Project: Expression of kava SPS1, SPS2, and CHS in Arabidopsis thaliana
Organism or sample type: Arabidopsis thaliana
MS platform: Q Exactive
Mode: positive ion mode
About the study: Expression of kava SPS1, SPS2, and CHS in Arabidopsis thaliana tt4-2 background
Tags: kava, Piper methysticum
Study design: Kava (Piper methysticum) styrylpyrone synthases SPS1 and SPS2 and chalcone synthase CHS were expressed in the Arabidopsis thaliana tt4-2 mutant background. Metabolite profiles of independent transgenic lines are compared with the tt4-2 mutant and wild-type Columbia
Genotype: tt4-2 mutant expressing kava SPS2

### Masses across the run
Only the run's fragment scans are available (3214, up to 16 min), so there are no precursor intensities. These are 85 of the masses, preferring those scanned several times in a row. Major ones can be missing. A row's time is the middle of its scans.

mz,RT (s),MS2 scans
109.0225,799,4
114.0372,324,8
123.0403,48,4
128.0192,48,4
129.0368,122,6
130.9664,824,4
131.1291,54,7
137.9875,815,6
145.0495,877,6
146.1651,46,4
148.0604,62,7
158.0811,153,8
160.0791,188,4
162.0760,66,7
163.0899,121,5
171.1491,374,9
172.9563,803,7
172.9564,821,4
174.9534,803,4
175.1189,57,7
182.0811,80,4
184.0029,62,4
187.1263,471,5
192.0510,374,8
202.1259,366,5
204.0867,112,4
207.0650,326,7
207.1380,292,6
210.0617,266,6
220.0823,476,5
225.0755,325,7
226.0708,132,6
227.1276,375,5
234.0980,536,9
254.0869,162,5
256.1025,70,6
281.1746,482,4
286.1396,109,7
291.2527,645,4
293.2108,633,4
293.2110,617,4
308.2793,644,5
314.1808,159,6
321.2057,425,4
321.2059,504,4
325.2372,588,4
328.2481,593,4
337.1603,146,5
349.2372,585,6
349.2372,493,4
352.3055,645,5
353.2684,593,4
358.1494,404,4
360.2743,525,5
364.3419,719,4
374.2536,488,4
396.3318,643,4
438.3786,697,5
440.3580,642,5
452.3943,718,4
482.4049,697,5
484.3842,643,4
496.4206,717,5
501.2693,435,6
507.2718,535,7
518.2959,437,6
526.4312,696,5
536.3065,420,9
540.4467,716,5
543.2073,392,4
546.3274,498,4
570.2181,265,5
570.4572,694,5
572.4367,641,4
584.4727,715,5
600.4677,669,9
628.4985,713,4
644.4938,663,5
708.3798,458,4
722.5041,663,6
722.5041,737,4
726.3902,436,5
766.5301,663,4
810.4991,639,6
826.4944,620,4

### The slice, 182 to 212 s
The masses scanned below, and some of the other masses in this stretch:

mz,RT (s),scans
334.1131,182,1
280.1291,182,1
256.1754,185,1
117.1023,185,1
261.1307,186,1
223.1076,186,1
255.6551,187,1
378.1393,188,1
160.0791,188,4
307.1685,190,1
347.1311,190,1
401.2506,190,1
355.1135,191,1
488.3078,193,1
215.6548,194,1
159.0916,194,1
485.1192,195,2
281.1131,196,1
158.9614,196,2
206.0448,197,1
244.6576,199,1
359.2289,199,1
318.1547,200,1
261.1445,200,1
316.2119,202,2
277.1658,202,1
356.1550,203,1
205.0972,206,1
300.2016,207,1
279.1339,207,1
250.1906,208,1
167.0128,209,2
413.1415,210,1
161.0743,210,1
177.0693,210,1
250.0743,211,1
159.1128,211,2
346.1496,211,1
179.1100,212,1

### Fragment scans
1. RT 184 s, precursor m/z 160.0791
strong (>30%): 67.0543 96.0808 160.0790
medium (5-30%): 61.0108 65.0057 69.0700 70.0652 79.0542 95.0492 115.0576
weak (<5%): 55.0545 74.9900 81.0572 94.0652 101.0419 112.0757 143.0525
Losses from the precursor: CH3NO to 115.0576. Tentatively 6-methylsulfinylhexanenitrile, C[S+]([O-])CCCCCC#N (C7H13NOS, [M+H]+).
Chance of each structure for C7H13NOS [M+H]+: 6-methylsulfinylhexanenitrile, C[S+]([O-])CCCCCC#N: 0.58 | 6-(methylthio)hexanenitrile oxide, CSCCCCCC#[N+][O-]: 0.09 | other: 0.33

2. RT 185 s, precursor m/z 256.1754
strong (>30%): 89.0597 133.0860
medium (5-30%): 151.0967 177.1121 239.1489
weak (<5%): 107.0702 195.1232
pentaethylene glycol, OCCOCCOCCOCCOCCO; C10H22O6, [M+NH4]+. No standard was run. Likely class: Organooxygen compounds.
Chance of each structure for C10H22O6 [M+NH4]+: pentaethylene glycol, OCCOCCOCCOCCOCCO: 0.91 | other: 0.09

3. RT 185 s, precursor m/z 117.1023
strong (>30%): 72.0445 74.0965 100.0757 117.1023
Losses from the precursor: NH3 to 100.0757, HNCO to 74.0965, C2H7N to 72.0445. Assigned product ions: 100.0757 C5H10NO+, 74.0965 C4H12N+, 72.0445 C3H6NO+. [M+H]+ of C5H12N2O, probably 1,1-diethylurea, CCN(CC)C(N)=O. Likely class: Organic carbonic acids and derivatives.
Chance of each structure for C5H12N2O [M+H]+: 1,1-diethylurea, CCN(CC)C(N)=O: 0.75 | other: 0.25

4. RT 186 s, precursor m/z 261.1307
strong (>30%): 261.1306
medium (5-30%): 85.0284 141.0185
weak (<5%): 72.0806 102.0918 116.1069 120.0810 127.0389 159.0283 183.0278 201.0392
Elutes with scan 2, and together they fit one molecule, C10H22O6, as [M+NH4]+ there and [M+Na]+ here. Tentatively pentaethylene glycol, OCCOCCOCCOCCOCCO (C10H22O6, [M+Na]+). This ion alone may not settle the call.

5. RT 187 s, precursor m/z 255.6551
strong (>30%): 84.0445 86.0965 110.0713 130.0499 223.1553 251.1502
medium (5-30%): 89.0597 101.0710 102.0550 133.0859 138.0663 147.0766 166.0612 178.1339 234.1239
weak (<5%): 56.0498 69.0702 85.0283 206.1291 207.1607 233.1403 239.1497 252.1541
Unassigned.

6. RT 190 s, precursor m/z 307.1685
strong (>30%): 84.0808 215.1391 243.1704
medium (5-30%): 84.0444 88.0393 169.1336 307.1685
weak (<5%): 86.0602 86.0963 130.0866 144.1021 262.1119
Ranked ion formulas (unconfirmed): C13H27N2O4S+, score 0.84. If right, neutral C13H26N2O4S, [M+H]+. Assuming C13H27N2O4S+: assigned ions: 243.1704 C12H23N2O3+, 215.1391 C10H19N2O3+, 169.1336 C9H17N2O+, 88.0393 C3H6NO2+, 84.0808 C5H10N+, 84.0444 C4H6NO+.

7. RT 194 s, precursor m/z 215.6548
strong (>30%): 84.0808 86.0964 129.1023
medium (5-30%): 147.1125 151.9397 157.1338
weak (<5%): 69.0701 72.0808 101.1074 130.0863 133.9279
Not annotated.

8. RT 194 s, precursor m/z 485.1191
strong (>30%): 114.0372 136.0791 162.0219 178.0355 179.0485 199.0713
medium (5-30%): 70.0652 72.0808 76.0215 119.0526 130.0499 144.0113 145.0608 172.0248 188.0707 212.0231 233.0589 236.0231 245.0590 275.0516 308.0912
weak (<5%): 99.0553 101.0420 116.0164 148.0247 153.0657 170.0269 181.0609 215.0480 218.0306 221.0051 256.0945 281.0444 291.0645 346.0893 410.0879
Tentatively Sulforaphane-glutathione, C[S+]([O-])CCCCN=C(S)SCC(NC(=O)CCC(N)C(=O)O)C(=O)NCC(=O)O or a related isomer (C16H28N4O7S3, [M+H]+). Likely class: Carboxylic acids and derivatives.

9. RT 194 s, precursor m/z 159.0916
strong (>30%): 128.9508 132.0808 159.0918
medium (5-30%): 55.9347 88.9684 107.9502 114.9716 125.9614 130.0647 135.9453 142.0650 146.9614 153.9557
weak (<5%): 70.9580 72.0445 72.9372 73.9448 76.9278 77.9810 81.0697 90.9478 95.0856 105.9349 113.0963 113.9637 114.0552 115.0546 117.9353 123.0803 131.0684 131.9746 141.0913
Likely inorganic or metal-containing ion.

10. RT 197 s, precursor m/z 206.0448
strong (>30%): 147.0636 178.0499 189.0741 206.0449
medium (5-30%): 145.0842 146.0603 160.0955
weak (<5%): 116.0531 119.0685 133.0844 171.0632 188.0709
Losses from the precursor: CO to 178.0499. The ion is C10H8NO4+. A better scan would help confirm this.

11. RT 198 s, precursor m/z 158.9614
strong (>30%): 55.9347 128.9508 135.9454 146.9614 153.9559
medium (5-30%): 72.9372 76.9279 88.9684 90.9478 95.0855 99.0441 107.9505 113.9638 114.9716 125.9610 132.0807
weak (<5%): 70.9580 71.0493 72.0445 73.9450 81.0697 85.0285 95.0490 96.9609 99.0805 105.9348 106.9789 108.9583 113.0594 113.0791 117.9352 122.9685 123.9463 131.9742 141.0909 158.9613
Likely salt cluster ion.

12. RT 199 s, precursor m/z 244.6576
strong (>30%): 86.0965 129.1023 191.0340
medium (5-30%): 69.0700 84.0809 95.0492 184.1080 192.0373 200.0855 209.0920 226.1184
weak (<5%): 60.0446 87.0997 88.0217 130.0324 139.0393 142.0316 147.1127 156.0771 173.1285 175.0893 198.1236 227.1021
No annotation.

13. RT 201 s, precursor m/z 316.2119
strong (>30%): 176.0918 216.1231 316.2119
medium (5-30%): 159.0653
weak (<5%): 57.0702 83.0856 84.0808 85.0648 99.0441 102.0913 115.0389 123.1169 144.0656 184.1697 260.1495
Tentatively COC(=O)CCC(=O)OCCN1C(C)(C)CC(O)CC1(C)C (C16H29NO5, [M+H]+).
Chance of each structure for C16H29NO5 [M+H]+: COC(=O)CCC(=O)OCCN1C(C)(C)CC(O)CC1(C)C: 0.66 | C=C(CC(=O)OC)OOCCN1C(C)(C)CC(O)CC1(C)C: 0.06 | COC(=O)CCC(=O)OCCN1C(C)(C)CCC(O)C1(C)C: 0.03 | other: 0.25

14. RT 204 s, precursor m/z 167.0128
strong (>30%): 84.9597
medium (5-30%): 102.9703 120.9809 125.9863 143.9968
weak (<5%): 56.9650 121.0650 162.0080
Likely inorganic or metal-containing ion.

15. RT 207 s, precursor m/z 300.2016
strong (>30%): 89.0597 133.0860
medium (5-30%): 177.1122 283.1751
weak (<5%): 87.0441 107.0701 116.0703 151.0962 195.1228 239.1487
Losses from the precursor: NH3 to 283.1751. [M+NH4]+ of C12H26O7, probably Hexaethylene glycol, OCCOCCOCCOCCOCCOCCO.
Chance of each structure for C12H26O7 [M+NH4]+: Hexaethylene glycol, OCCOCCOCCOCCOCCOCCO: 0.79 | other: 0.21

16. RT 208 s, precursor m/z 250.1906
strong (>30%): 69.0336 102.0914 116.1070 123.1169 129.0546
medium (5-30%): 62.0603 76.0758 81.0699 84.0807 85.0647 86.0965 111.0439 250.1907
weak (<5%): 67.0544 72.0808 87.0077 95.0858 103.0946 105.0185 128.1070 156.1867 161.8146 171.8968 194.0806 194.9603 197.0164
Low-mass fragments fit 123.1169 C9H15+, 116.1070 C6H14NO+, 102.0914 C5H12NO+, 69.0336 C4H5O+, 62.0603 C2H8NO+.

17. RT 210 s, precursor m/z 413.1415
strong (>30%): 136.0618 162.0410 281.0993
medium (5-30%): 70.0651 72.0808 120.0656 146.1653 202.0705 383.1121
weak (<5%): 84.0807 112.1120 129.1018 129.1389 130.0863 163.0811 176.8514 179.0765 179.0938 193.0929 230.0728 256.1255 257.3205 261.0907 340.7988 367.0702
Losses from the precursor: C5H8O4 to 281.0993. [M+H]+ of C15H20N6O8, probably N6-Threonylcarbamoyladenosine, CC(O)C(NC(=O)Nc1ncnc2c1ncn2C1OC(CO)C(O)C1O)C(=O)O. Likely class: Purine nucleosides.
Chance of each structure for C15H20N6O8 [M+H]+: N6-Threonylcarbamoyladenosine, CC(O)C(NC(=O)Nc1ncnc2c1ncn2C1OC(CO)C(O)C1O)C(=O)O: 0.74 | other: 0.26

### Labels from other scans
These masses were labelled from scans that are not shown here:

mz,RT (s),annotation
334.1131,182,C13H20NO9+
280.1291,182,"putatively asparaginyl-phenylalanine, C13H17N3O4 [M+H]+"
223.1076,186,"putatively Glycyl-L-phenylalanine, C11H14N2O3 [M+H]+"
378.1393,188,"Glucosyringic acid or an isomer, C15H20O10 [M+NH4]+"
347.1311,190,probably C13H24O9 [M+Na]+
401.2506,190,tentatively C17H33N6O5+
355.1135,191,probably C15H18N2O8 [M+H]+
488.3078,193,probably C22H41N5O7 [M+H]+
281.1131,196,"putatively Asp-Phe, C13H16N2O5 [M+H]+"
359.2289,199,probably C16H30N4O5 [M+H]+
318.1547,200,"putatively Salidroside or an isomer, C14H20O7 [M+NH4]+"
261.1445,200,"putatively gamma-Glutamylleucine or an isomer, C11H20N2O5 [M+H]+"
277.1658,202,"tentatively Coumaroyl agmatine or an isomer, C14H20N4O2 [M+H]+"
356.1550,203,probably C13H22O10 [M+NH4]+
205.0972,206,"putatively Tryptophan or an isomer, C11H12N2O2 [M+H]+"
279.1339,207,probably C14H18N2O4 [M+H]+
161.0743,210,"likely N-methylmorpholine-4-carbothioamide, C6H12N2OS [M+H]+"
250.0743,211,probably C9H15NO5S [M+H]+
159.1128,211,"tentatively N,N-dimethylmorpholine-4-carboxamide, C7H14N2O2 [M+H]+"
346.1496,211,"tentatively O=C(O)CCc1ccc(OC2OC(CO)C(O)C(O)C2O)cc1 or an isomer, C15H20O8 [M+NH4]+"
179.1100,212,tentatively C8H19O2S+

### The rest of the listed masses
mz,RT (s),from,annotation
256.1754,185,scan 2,"pentaethylene glycol, C10H22O6 [M+NH4]+, usually a lab contaminant"
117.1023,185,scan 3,"likely 1,1-diethylurea, C5H12N2O [M+H]+, usually a lab contaminant"
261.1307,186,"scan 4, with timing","probably [M+Na]+ of the molecule that gives 256.1754 (pentaethylene glycol), usually a lab contaminant"
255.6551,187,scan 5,unassigned
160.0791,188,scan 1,"tentatively 6-methylsulfinylhexanenitrile, C7H13NOS [M+H]+"
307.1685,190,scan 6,unassigned
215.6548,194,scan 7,unassigned
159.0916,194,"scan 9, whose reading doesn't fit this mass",unassigned
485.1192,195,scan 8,"tentatively Sulforaphane-glutathione or an isomer, C16H28N4O7S3 [M+H]+"
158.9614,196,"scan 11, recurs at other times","probably a salt cluster ion (perhaps background, or a peak's tail)"
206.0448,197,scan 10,probably C10H8NO4+
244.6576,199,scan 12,unassigned
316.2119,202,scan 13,"tentatively COC(=O)CCC(=O)OCCN1C(C)(C)CC(O)CC1(C)C, C16H29NO5 [M+H]+, usually a lab contaminant"
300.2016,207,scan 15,"likely Hexaethylene glycol, C12H26O7 [M+NH4]+, usually a lab contaminant"
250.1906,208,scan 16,unassigned
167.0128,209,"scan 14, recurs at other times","probably an inorganic or metal-containing ion (perhaps background, or a peak's tail)"
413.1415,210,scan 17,"likely N6-Threonylcarbamoyladenosine, C15H20N6O8 [M+H]+"
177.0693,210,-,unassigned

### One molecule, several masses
- At 185 s, 2 masses probably come from one molecule, pentaethylene glycol (C10H22O6), usually a lab contaminant: 256.1754 [M+NH4]+ and 261.1307 [M+Na]+.